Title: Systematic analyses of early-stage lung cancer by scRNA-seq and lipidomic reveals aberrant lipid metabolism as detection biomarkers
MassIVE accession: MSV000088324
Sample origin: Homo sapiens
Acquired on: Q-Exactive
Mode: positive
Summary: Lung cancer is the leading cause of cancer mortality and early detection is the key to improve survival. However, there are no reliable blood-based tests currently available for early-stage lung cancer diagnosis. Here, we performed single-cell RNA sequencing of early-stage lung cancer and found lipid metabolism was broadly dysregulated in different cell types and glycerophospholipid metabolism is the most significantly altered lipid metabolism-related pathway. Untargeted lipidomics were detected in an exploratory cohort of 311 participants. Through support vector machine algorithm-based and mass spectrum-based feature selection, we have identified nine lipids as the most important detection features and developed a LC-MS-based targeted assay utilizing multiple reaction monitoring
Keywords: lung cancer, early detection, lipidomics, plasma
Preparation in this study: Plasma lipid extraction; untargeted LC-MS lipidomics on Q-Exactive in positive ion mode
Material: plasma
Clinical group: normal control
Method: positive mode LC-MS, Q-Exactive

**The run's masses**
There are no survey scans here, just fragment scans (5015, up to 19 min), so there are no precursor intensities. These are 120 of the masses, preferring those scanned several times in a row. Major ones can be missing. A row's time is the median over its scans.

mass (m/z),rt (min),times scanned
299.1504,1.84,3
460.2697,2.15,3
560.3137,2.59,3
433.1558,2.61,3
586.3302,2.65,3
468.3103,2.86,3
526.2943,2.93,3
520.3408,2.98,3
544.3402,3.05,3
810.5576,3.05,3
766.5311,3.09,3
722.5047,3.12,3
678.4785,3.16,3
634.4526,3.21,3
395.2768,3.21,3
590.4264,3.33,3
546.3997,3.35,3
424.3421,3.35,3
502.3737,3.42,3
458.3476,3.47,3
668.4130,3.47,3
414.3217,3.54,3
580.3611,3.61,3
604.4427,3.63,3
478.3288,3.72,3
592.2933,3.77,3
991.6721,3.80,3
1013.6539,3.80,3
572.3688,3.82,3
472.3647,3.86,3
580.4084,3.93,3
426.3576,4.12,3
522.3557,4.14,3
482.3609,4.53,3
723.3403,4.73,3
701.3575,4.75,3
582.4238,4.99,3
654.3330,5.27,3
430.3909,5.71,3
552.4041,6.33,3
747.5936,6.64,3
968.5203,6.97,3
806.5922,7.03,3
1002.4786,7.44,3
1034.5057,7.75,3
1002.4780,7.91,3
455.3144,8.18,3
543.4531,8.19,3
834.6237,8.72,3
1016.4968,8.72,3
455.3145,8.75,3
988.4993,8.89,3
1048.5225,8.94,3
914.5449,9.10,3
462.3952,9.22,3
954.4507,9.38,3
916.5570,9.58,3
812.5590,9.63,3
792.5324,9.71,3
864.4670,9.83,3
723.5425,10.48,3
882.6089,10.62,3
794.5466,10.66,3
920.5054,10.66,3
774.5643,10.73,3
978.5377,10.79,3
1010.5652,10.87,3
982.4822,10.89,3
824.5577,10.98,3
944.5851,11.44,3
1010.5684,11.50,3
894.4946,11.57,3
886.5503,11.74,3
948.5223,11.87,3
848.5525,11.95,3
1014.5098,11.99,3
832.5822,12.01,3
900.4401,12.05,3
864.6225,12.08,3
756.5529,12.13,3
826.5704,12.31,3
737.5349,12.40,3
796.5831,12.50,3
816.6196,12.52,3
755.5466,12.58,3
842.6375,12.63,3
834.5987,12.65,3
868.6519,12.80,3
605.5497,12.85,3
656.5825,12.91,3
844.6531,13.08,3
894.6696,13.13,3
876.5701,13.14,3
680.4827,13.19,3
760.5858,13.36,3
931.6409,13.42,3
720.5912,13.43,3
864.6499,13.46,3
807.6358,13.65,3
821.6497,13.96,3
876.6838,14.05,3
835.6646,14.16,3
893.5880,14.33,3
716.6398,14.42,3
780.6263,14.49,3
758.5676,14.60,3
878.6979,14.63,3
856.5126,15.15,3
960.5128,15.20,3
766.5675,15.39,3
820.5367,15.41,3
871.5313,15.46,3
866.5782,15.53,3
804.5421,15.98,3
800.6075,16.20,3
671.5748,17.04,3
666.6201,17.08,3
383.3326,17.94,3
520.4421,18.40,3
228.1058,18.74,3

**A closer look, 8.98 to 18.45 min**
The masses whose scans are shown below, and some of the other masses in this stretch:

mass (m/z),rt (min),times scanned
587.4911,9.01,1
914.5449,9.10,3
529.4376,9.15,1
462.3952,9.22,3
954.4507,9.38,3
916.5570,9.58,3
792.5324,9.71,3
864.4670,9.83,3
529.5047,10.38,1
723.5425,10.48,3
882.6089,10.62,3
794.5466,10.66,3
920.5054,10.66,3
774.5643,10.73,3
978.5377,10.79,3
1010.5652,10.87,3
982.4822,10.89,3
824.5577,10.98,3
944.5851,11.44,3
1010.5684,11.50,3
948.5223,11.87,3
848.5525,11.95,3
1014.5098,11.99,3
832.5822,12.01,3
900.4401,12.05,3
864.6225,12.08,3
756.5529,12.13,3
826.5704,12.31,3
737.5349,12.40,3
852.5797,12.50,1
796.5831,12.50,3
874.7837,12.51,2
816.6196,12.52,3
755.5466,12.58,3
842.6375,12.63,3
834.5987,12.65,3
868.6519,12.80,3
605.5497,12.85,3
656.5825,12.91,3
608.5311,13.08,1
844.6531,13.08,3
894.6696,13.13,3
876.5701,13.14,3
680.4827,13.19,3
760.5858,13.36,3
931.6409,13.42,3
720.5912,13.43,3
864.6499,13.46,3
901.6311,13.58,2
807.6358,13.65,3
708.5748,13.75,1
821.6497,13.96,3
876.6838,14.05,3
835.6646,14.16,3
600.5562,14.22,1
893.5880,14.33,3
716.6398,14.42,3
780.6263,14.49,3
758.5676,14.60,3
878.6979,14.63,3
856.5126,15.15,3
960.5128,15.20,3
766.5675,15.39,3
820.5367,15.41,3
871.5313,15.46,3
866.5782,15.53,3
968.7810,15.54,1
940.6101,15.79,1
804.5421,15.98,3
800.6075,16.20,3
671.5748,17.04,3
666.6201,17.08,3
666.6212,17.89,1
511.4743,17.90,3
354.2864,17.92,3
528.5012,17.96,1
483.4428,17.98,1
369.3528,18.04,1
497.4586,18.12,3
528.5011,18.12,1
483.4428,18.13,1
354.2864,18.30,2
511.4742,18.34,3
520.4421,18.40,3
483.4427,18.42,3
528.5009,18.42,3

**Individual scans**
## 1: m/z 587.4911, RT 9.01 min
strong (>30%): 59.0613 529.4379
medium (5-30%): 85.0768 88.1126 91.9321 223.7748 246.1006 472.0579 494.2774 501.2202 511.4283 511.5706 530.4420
Small ions: 88.1126 C5H14N+, 85.0768 C4H9N2+, 59.0613 C2H7N2+. No formula scored well. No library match.

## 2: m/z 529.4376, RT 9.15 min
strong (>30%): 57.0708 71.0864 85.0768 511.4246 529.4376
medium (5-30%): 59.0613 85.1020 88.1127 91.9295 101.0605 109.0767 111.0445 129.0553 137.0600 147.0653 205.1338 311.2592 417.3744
Ion C33H57N2O3+; neutral C33H56N2O3, RDBE 7; structure open.
Peaks: m/z 57.0708 C4H9+; m/z 59.0613 C2H7N2+; m/z 71.0864 C5H11+; m/z 85.0768 C4H9N2+; m/z 85.1020 C6H13+; m/z 88.1127 C5H14N+; m/z 101.0605 C5H9O2+; m/z 109.0767 C6H9N2+; m/z 111.0445 C6H7O2+; m/z 129.0553 C6H9O3+; m/z 137.0600 C8H9O2+; m/z 205.1338 C12H17N2O+; m/z 311.2592 C19H35O3+; m/z 417.3744 C28H49O2+ loss of C5H8N2O; m/z 511.4246 C33H55N2O2+ loss of H2O; m/z 529.4376 C33H57N2O3+ precursor

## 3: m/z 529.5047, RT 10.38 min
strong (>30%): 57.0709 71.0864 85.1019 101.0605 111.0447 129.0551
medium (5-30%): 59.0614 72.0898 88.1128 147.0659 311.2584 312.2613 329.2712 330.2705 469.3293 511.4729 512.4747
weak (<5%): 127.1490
Tentative composition C32H66NO4+. What was isolated is the M+1 isotope of that ion. Confidence 0.86.

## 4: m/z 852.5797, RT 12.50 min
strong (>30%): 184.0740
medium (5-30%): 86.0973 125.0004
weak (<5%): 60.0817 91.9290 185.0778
Composition C47H83NO10P+; not identified further. Confidence 0.99.
Peaks: m/z 60.0817 C3H10N+; m/z 86.0973 C5H12N+; m/z 125.0004 C2H6O4P+; m/z 184.0740 C5H15NO4P+

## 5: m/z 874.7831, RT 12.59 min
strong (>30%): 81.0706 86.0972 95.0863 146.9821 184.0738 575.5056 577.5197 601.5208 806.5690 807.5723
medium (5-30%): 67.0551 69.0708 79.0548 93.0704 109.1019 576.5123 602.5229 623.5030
Level 4: C55H104NO6+.
Peaks: m/z 67.0551 C5H7+; m/z 69.0708 C5H9+; m/z 79.0548 C6H7+; m/z 81.0706 C6H9+; m/z 86.0972 C5H12N+; m/z 93.0704 C7H9+; m/z 95.0863 C7H11+; m/z 109.1019 C8H13+; m/z 575.5056 C37H67O4+; m/z 576.5123 C37H68O4+•; m/z 577.5197 C37H69O4+; m/z 601.5208 C39H69O4+

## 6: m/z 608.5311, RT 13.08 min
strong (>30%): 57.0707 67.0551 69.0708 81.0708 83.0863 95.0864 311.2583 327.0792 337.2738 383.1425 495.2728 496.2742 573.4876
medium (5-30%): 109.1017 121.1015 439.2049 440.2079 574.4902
Small ions: 121.1015 C9H13+, 109.1017 C8H13+, 95.0864 C7H11+, 83.0863 C6H11+, 81.0708 C6H9+, 69.0708 C5H9+, 67.0551 C5H7+, 57.0707 C4H9+. No formula scored well. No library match.

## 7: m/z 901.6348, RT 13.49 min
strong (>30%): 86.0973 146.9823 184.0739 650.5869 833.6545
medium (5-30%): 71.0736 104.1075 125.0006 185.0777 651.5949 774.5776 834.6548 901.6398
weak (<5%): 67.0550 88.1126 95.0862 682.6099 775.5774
Small ions: 104.1075 C5H14NO+, 86.0973 C5H12N+. No formula scored well. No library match.

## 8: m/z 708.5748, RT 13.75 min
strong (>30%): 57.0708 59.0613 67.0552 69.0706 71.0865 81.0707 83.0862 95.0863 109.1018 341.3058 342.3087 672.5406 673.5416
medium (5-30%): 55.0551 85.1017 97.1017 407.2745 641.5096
Mass differences fit H2O + NH3 to 673.5416. Small ions: 109.1018 C8H13+, 97.1017 C7H13+, 95.0863 C7H11+, 85.1017 C6H13+, 83.0862 C6H11+, 81.0707 C6H9+, 71.0865 C5H11+, 69.0706 C5H9+, 67.0552 C5H7+, 59.0613 C2H7N2+, 57.0708 C4H9+, 55.0551 C4H7+. No formula scored well. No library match.

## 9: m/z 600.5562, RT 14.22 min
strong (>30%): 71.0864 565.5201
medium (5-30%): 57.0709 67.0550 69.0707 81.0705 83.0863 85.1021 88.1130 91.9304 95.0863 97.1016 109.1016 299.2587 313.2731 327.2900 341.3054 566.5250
Composition C36H74NO5+; not identified further. Confidence 1.00.
Peaks: m/z 57.0709 C4H9+; m/z 67.0550 C5H7+; m/z 69.0707 C5H9+; m/z 71.0864 C5H11+; m/z 81.0705 C6H9+; m/z 83.0863 C6H11+; m/z 85.1021 C6H13+; m/z 95.0863 C7H11+; m/z 97.1016 C7H13+; m/z 109.1016 C8H13+; m/z 299.2587 C18H35O3+; m/z 313.2731 C19H37O3+; m/z 327.2900 C20H39O3+; m/z 341.3054 C21H41O3+; m/z 565.5201 C36H69O4+ loss of H2O + NH3

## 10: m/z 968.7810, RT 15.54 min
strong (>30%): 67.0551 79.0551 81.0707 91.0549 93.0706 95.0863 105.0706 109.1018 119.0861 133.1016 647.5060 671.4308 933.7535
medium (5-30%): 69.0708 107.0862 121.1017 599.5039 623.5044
Tentative composition C63H102NO6+.
Peaks: m/z 67.0551 C5H7+; m/z 69.0708 C5H9+; m/z 79.0551 C6H7+; m/z 81.0707 C6H9+; m/z 91.0549 C7H7+; m/z 93.0706 C7H9+; m/z 95.0863 C7H11+; m/z 105.0706 C8H9+; m/z 107.0862 C8H11+; m/z 109.1018 C8H13+; m/z 119.0861 C9H11+; m/z 121.1017 C9H13+; m/z 133.1016 C10H13+; m/z 599.5039 C39H67O4+; m/z 623.5044 C41H67O4+; m/z 647.5060 C43H67O4+; m/z 671.4308 C43H59O6+

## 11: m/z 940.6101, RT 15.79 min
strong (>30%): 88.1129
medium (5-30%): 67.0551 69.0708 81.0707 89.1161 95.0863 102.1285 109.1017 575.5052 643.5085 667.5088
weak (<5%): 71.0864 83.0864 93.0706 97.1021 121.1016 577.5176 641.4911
Small ions: 109.1017 C8H13+, 102.1285 C6H16N+, 95.0863 C7H11+, 88.1129 C5H14N+, 81.0707 C6H9+, 69.0708 C5H9+, 67.0551 C5H7+. No formula scored well. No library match.

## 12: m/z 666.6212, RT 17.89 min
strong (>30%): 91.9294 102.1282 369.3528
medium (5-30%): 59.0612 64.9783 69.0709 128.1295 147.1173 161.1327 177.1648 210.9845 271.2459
Composition C45H80NO2+; not identified further. Confidence 1.00.
Peaks: m/z 69.0709 C5H9+; m/z 147.1173 C11H15+; m/z 161.1327 C12H17+; m/z 177.1648 C13H21+; m/z 369.3528 C27H45+

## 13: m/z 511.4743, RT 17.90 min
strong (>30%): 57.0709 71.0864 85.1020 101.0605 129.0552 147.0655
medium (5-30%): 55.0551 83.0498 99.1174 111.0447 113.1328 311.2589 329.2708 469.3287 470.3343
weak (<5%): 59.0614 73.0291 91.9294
Composition C32H63O4+; not identified further. Confidence 0.99. Likely class: Fatty Acyls.
Peaks: m/z 55.0551 C4H7+; m/z 57.0709 C4H9+; m/z 71.0864 C5H11+; m/z 83.0498 C5H7O+; m/z 85.1020 C6H13+; m/z 99.1174 C7H15+; m/z 101.0605 C5H9O2+; m/z 111.0447 C6H7O2+; m/z 113.1328 C8H17+; m/z 129.0552 C6H9O3+; m/z 147.0655 C6H11O4+; m/z 311.2589 C19H35O3+; m/z 329.2708 C19H37O4+ loss of C13H26

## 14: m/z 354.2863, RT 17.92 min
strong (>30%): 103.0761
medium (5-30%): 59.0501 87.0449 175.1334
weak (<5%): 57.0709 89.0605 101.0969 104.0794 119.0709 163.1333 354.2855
Ion C17H40NO6+, likely [M+NH4]+ of C17H36O6; structure open. Confidence 0.95. Likely class: Organooxygen compounds.
Peaks: m/z 59.0501 C3H7O+; m/z 87.0449 C4H7O2+; m/z 103.0761 C5H11O2+; m/z 175.1334 C9H19O3+; m/z 354.2855 C17H40NO6+ precursor
Ranked candidates for C17H36O6 [M+NH4]+: CCCCOCCOCCOCOCCOCCOCCCC: 42%; none of these: 58%

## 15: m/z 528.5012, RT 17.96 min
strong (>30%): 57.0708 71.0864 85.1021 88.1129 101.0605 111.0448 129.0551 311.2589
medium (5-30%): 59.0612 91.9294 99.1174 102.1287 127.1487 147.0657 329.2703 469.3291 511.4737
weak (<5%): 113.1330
Composition C32H66NO4+; not identified further. Confidence 1.00.
Peaks: m/z 57.0708 C4H9+; m/z 71.0864 C5H11+; m/z 85.1021 C6H13+; m/z 99.1174 C7H15+; m/z 101.0605 C5H9O2+; m/z 111.0448 C6H7O2+; m/z 113.1330 C8H17+; m/z 127.1487 C9H19+; m/z 129.0551 C6H9O3+; m/z 147.0657 C6H11O4+; m/z 329.2703 C19H37O4+ loss of C13H29N; m/z 511.4737 C32H63O4+ loss of NH3

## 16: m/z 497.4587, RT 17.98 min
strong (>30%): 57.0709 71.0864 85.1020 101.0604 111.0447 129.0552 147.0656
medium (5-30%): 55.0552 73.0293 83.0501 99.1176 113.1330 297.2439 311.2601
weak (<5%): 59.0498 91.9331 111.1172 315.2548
Composition C31H61O4+; not identified further. Confidence 0.99.
Peaks: m/z 55.0552 C4H7+; m/z 57.0709 C4H9+; m/z 71.0864 C5H11+; m/z 73.0293 C3H5O2+; m/z 83.0501 C5H7O+; m/z 85.1020 C6H13+; m/z 99.1176 C7H15+; m/z 101.0604 C5H9O2+; m/z 111.0447 C6H7O2+; m/z 113.1330 C8H17+; m/z 129.0552 C6H9O3+; m/z 147.0656 C6H11O4+; m/z 297.2439 C18H33O3+; m/z 311.2601 C19H35O3+ loss of C12H26O

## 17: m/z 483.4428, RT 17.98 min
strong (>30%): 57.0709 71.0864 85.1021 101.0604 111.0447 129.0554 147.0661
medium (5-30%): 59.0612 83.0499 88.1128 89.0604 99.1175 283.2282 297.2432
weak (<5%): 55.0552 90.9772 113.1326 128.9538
Ion C30H59O4+, likely [M+H]+ of C30H58O4; structure open. Confidence 0.98.
Peaks: m/z 55.0552 C4H7+; m/z 57.0709 C4H9+; m/z 71.0864 C5H11+; m/z 83.0499 C5H7O+; m/z 85.1021 C6H13+; m/z 99.1175 C7H15+; m/z 101.0604 C5H9O2+; m/z 111.0447 C6H7O2+; m/z 113.1326 C8H17+; m/z 129.0554 C6H9O3+; m/z 147.0661 C6H11O4+; m/z 283.2282 C17H31O3+; m/z 297.2432 C18H33O3+ loss of C12H26O
Ranked candidates for C30H58O4 [M+H]+: bis(10-methylundecyl) hexanedioate, CC(C)CCCCCCCCCOC(=O)CCCCC(=O)OCCCCCCCCCC(C)C: 24%; didodecyl hexanedioate, CCCCCCCCCCCCOC(=O)CCCCC(=O)OCCCCCCCCCCCC: 9%; bis(2-ethyldecyl) hexanedioate, CCCCCCCCC(CC)COC(=O)CCCCC(=O)OCC(CC)CCCCCCCC: 5%; bis(2-butyloctyl) hexanedioate, CCCCCCC(CCCC)COC(=O)CCCCC(=O)OCC(CCCC)CCCCCC: 4%; none of these: 58%

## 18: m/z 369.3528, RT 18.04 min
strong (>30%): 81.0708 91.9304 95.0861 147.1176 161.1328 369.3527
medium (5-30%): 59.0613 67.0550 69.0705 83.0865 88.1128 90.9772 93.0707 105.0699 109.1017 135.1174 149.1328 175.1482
Composition C27H45+; not identified further. Confidence 1.00.
Peaks: m/z 67.0550 C5H7+; m/z 69.0705 C5H9+; m/z 81.0708 C6H9+; m/z 83.0865 C6H11+; m/z 93.0707 C7H9+; m/z 95.0861 C7H11+; m/z 105.0699 C8H9+; m/z 109.1017 C8H13+; m/z 135.1174 C10H15+; m/z 147.1176 C11H15+; m/z 149.1328 C11H17+; m/z 161.1328 C12H17+; m/z 175.1482 C13H19+ loss of C14H26; m/z 369.3527 C27H45+ precursor
Ranked candidates: Cholestan-3-One, CC(C)CCCC(C)C1CCC2C3CCC4CC(=O)CCC4(C)C3CCC12C as [M+H-H2O]+: 18%; 5-beta-cholestan-3-beta,6-beta-diol, CC(C)CCCC(C)C1CCC2C3CC(O)C4CC(O)CCC4(C)C3CCC12C as [M+H-2H2O]+: 7%; 5beta-cholestane-3alpha,7alpha-diol, CC(C)CCCC(C)C1CCC2C3C(O)CC4CC(O)CCC4(C)C3CCC12C as [M+H-2H2O]+: 6%; 5alpha-Hydroxycholesterol, CC(C)CCCC(C)C1CCC2C3CCC4(O)CC(O)CCC4(C)C3CCC12C as [M+H-2H2O]+: 6%; CC(C)CCCC(C)C1CCC2C3CCC4CC(O)CC(O)C4(C)C3CCC12C as [M+H-2H2O]+: 5%; none of these: 58%

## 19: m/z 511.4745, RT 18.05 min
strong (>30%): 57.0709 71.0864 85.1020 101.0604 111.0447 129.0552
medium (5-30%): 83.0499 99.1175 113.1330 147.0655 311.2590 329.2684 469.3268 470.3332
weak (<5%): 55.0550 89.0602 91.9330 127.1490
Composition C32H63O4+; not identified further. Confidence 0.99.
Peaks: m/z 55.0550 C4H7+; m/z 57.0709 C4H9+; m/z 71.0864 C5H11+; m/z 83.0499 C5H7O+; m/z 85.1020 C6H13+; m/z 99.1175 C7H15+; m/z 101.0604 C5H9O2+; m/z 111.0447 C6H7O2+; m/z 113.1330 C8H17+; m/z 127.1490 C9H19+; m/z 129.0552 C6H9O3+; m/z 147.0655 C6H11O4+; m/z 311.2590 C19H35O3+; m/z 329.2684 C19H37O4+ loss of C13H26

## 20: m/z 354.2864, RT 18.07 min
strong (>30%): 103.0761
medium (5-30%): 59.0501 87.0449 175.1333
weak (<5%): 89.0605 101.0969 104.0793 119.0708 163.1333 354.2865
Ion C17H40NO6+, likely [M+NH4]+ of C17H36O6; structure open. Confidence 0.95. Likely class: Organooxygen compounds.
Peaks: m/z 59.0501 C3H7O+; m/z 87.0449 C4H7O2+; m/z 103.0761 C5H11O2+; m/z 119.0708 C5H11O3+; m/z 175.1333 C9H19O3+; m/z 354.2865 C17H40NO6+ precursor
Ranked candidates for C17H36O6 [M+NH4]+: CCCCOCCOCCOCOCCOCCOCCCC: 42%; none of these: 58%

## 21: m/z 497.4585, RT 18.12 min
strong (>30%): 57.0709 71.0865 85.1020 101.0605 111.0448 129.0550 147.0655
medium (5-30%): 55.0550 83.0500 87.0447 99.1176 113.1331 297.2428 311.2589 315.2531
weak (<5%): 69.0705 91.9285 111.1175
Composition C31H61O4+; not identified further. Confidence 0.99.
Peaks: m/z 55.0550 C4H7+; m/z 57.0709 C4H9+; m/z 71.0865 C5H11+; m/z 83.0500 C5H7O+; m/z 85.1020 C6H13+; m/z 87.0447 C4H7O2+; m/z 99.1176 C7H15+; m/z 101.0605 C5H9O2+; m/z 111.0448 C6H7O2+; m/z 113.1331 C8H17+; m/z 129.0550 C6H9O3+; m/z 147.0655 C6H11O4+; m/z 297.2428 C18H33O3+; m/z 311.2589 C19H35O3+ loss of C12H26O; m/z 315.2531 C18H35O4+ loss of C13H26

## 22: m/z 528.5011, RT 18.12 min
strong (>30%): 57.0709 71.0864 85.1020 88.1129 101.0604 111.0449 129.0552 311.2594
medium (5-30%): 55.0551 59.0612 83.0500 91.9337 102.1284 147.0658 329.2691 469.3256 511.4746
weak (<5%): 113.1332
Composition C32H66NO4+; not identified further. Confidence 1.00. Likely class: Fatty Acyls.
Peaks: m/z 55.0551 C4H7+; m/z 57.0709 C4H9+; m/z 71.0864 C5H11+; m/z 83.0500 C5H7O+; m/z 85.1020 C6H13+; m/z 101.0604 C5H9O2+; m/z 111.0449 C6H7O2+; m/z 113.1332 C8H17+; m/z 129.0552 C6H9O3+; m/z 147.0658 C6H11O4+; m/z 329.2691 C19H37O4+ loss of C13H29N; m/z 511.4746 C32H63O4+ loss of NH3

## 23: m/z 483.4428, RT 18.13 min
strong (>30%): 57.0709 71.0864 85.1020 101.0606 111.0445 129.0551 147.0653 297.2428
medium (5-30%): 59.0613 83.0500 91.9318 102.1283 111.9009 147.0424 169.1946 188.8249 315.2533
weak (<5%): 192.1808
Ion C30H59O4+, likely [M+H]+ of C30H58O4; structure open. Confidence 0.98. Likely class: Fatty Acyls.
Peaks: m/z 57.0709 C4H9+; m/z 71.0864 C5H11+; m/z 83.0500 C5H7O+; m/z 85.1020 C6H13+; m/z 101.0606 C5H9O2+; m/z 111.0445 C6H7O2+; m/z 129.0551 C6H9O3+; m/z 147.0653 C6H11O4+; m/z 297.2428 C18H33O3+ loss of C12H26O; m/z 315.2533 C18H35O4+ loss of C12H24
Ranked candidates for C30H58O4 [M+H]+: bis(10-methylundecyl) hexanedioate, CC(C)CCCCCCCCCOC(=O)CCCCC(=O)OCCCCCCCCCC(C)C: 24%; didodecyl hexanedioate, CCCCCCCCCCCCOC(=O)CCCCC(=O)OCCCCCCCCCCCC: 9%; bis(2-ethyldecyl) hexanedioate, CCCCCCCCC(CC)COC(=O)CCCCC(=O)OCC(CC)CCCCCCCC: 5%; bis(2-butyloctyl) hexanedioate, CCCCCCC(CCCC)COC(=O)CCCCC(=O)OCC(CCCC)CCCCCC: 4%; none of these: 58%

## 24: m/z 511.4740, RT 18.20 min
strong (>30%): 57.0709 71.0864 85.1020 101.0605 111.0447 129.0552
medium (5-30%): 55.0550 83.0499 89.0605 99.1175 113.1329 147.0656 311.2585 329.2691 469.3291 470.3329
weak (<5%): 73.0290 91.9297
Composition C32H63O4+; not identified further. Confidence 0.99.
Peaks: m/z 55.0550 C4H7+; m/z 57.0709 C4H9+; m/z 71.0864 C5H11+; m/z 83.0499 C5H7O+; m/z 85.1020 C6H13+; m/z 99.1175 C7H15+; m/z 101.0605 C5H9O2+; m/z 111.0447 C6H7O2+; m/z 113.1329 C8H17+; m/z 129.0552 C6H9O3+; m/z 147.0656 C6H11O4+; m/z 311.2585 C19H35O3+; m/z 329.2691 C19H37O4+ loss of C13H26

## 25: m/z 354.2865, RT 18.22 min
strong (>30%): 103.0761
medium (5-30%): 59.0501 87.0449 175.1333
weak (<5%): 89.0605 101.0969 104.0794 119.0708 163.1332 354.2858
Ion C17H40NO6+, likely [M+NH4]+ of C17H36O6; structure open. Confidence 0.95. Likely class: Organooxygen compounds.
Peaks: m/z 59.0501 C3H7O+; m/z 87.0449 C4H7O2+; m/z 103.0761 C5H11O2+; m/z 175.1333 C9H19O3+; m/z 354.2858 C17H40NO6+ precursor
Ranked candidates for C17H36O6 [M+NH4]+: CCCCOCCOCCOCOCCOCCOCCCC: 42%; none of these: 58%

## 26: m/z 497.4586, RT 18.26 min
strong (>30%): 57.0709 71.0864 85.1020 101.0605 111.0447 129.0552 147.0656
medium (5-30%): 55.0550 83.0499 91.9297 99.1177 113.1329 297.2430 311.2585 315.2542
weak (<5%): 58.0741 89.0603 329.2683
Composition C31H61O4+; not identified further. Confidence 0.99. Likely class: Fatty Acyls.
Peaks: m/z 55.0550 C4H7+; m/z 57.0709 C4H9+; m/z 71.0864 C5H11+; m/z 83.0499 C5H7O+; m/z 85.1020 C6H13+; m/z 99.1177 C7H15+; m/z 101.0605 C5H9O2+; m/z 111.0447 C6H7O2+; m/z 113.1329 C8H17+; m/z 129.0552 C6H9O3+; m/z 147.0656 C6H11O4+; m/z 297.2430 C18H33O3+; m/z 311.2585 C19H35O3+ loss of C12H26O; m/z 315.2542 C18H35O4+ loss of C13H26

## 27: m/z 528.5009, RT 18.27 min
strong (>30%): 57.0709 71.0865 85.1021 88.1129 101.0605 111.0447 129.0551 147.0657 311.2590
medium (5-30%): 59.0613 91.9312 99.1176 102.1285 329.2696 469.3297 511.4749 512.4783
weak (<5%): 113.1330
Composition C32H66NO4+; not identified further. Confidence 1.00. Likely class: Fatty Acyls.
Peaks: m/z 57.0709 C4H9+; m/z 71.0865 C5H11+; m/z 85.1021 C6H13+; m/z 99.1176 C7H15+; m/z 101.0605 C5H9O2+; m/z 111.0447 C6H7O2+; m/z 113.1330 C8H17+; m/z 129.0551 C6H9O3+; m/z 147.0657 C6H11O4+; m/z 329.2696 C19H37O4+ loss of C13H29N; m/z 511.4749 C32H63O4+ loss of NH3

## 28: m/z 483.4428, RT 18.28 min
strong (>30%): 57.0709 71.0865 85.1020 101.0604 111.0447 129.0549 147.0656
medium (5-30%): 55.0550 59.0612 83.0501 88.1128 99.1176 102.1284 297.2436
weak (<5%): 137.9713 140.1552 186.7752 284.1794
Ion C30H59O4+, likely [M+H]+ of C30H58O4; structure open. Confidence 0.98.
Peaks: m/z 55.0550 C4H7+; m/z 57.0709 C4H9+; m/z 71.0865 C5H11+; m/z 83.0501 C5H7O+; m/z 85.1020 C6H13+; m/z 99.1176 C7H15+; m/z 101.0604 C5H9O2+; m/z 111.0447 C6H7O2+; m/z 129.0549 C6H9O3+; m/z 147.0656 C6H11O4+; m/z 297.2436 C18H33O3+ loss of C12H26O
Ranked candidates for C30H58O4 [M+H]+: bis(10-methylundecyl) hexanedioate, CC(C)CCCCCCCCCOC(=O)CCCCC(=O)OCCCCCCCCCC(C)C: 24%; didodecyl hexanedioate, CCCCCCCCCCCCOC(=O)CCCCC(=O)OCCCCCCCCCCCC: 9%; bis(2-ethyldecyl) hexanedioate, CCCCCCCCC(CC)COC(=O)CCCCC(=O)OCC(CC)CCCCCCCC: 5%; bis(2-butyloctyl) hexanedioate, CCCCCCC(CCCC)COC(=O)CCCCC(=O)OCC(CCCC)CCCCCC: 4%; none of these: 58%

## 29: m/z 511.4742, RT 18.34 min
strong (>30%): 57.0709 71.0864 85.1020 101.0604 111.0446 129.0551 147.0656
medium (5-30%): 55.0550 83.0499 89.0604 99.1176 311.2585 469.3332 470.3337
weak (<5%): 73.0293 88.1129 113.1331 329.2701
Composition C32H63O4+; not identified further. Confidence 0.99. Likely class: Fatty Acyls.
Peaks: m/z 55.0550 C4H7+; m/z 57.0709 C4H9+; m/z 71.0864 C5H11+; m/z 83.0499 C5H7O+; m/z 85.1020 C6H13+; m/z 99.1176 C7H15+; m/z 101.0604 C5H9O2+; m/z 111.0446 C6H7O2+; m/z 113.1331 C8H17+; m/z 129.0551 C6H9O3+; m/z 147.0656 C6H11O4+; m/z 311.2585 C19H35O3+; m/z 329.2701 C19H37O4+ loss of C13H26

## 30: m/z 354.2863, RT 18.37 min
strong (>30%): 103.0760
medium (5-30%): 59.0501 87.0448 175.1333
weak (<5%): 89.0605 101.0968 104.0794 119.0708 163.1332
Ion C17H40NO6+, likely [M+NH4]+ of C17H36O6; structure open. Confidence 0.95.
Peaks: m/z 59.0501 C3H7O+; m/z 87.0448 C4H7O2+; m/z 103.0760 C5H11O2+; m/z 175.1333 C9H19O3+
Ranked candidates for C17H36O6 [M+NH4]+: CCCCOCCOCCOCOCCOCCOCCCC: 42%; none of these: 58%

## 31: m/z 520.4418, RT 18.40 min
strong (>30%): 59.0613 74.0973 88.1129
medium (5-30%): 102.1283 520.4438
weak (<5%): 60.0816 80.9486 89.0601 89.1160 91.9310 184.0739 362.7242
Ion C30H55FN5O+; neutral C30H54FN5O, RDBE 6; structure open.
Peaks: m/z 59.0613 C2H7N2+; m/z 74.0973 C4H12N+; m/z 88.1129 C5H14N+; m/z 102.1283 C6H16N+; m/z 520.4438 C30H55FN5O+ precursor

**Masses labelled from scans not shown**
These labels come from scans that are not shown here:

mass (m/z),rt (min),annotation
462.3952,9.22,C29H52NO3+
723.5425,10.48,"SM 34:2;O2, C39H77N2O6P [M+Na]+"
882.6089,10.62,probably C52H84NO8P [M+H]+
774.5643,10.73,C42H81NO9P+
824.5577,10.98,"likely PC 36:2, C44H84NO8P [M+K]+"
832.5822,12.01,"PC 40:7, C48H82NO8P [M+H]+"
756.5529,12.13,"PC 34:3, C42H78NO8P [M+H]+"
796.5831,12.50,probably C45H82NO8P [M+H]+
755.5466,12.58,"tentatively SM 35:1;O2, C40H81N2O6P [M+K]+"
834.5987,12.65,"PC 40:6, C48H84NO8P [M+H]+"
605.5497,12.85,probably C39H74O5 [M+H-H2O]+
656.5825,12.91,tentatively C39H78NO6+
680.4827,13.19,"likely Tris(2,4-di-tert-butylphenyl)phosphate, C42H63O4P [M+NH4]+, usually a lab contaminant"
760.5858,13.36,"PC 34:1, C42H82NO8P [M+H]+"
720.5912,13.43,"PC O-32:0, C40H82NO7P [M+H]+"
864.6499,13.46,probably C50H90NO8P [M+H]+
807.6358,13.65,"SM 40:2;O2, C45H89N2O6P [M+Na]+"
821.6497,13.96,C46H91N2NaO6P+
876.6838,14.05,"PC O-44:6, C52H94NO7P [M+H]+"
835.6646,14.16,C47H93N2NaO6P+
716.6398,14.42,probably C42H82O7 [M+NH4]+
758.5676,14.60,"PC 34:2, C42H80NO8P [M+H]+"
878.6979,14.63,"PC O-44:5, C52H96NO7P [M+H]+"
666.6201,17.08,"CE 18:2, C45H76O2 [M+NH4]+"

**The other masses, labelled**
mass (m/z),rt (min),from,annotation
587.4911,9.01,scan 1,not assigned
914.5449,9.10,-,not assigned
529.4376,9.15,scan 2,C33H57N2O3+
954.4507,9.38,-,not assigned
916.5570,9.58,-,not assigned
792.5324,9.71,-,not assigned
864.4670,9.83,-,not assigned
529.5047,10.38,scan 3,perhaps an isotope peak of C32H66NO4+
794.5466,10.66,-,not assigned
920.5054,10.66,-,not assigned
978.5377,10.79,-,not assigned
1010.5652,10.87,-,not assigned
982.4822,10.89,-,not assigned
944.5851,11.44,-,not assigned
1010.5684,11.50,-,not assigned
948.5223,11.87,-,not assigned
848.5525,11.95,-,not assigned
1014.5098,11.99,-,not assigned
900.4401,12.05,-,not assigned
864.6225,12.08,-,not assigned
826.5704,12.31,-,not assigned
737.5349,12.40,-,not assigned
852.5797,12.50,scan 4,C47H83NO10P+
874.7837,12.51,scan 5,C55H104NO6+
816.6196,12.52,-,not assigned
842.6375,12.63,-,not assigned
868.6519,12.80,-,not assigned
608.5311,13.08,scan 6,not assigned
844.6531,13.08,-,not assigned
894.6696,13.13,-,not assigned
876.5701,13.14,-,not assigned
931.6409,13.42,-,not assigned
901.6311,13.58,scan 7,not assigned
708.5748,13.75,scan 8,not assigned
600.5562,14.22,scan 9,C36H74NO5+
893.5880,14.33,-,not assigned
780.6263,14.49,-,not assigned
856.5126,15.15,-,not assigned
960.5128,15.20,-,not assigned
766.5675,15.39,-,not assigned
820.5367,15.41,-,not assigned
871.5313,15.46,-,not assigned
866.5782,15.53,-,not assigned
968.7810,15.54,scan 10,tentatively C63H102NO6+
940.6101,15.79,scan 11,not assigned
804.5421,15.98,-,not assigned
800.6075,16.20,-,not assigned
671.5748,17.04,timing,probably [M+Na]+ of the molecule that gives 666.6201 (CE 18:2)
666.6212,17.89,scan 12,C45H80NO2+
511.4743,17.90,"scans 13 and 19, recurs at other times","C32H63O4+ (perhaps background, or a peak's tail)"
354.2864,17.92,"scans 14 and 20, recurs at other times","probably C17H36O6 [M+NH4]+ (perhaps background, or a peak's tail)"
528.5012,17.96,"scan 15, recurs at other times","C32H66NO4+ (perhaps background, or a peak's tail)"
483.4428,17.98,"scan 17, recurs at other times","probably C30H58O4 [M+H]+ (perhaps background, or a peak's tail)"
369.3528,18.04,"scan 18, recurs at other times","C27H45+ (perhaps background, or a peak's tail)"
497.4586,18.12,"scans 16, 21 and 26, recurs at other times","C31H61O4+ (perhaps background, or a peak's tail)"
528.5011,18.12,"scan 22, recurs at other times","C32H66NO4+ (perhaps background, or a peak's tail)"
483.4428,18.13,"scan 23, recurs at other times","probably C30H58O4 [M+H]+ (perhaps background, or a peak's tail)"
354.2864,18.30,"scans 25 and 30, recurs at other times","probably C17H36O6 [M+NH4]+ (perhaps background, or a peak's tail)"
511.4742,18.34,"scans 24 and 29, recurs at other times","C32H63O4+ (perhaps background, or a peak's tail)"
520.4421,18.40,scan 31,C30H55FN5O+
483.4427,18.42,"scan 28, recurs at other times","probably C30H58O4 [M+H]+ (perhaps background, or a peak's tail)"
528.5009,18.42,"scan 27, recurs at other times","C32H66NO4+ (perhaps background, or a peak's tail)"

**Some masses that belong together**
- At 17.08 min, 2 masses probably come from one molecule, CE 18:2 (C45H76O2): 666.6201 [M+NH4]+ and 671.5748 [M+Na]+.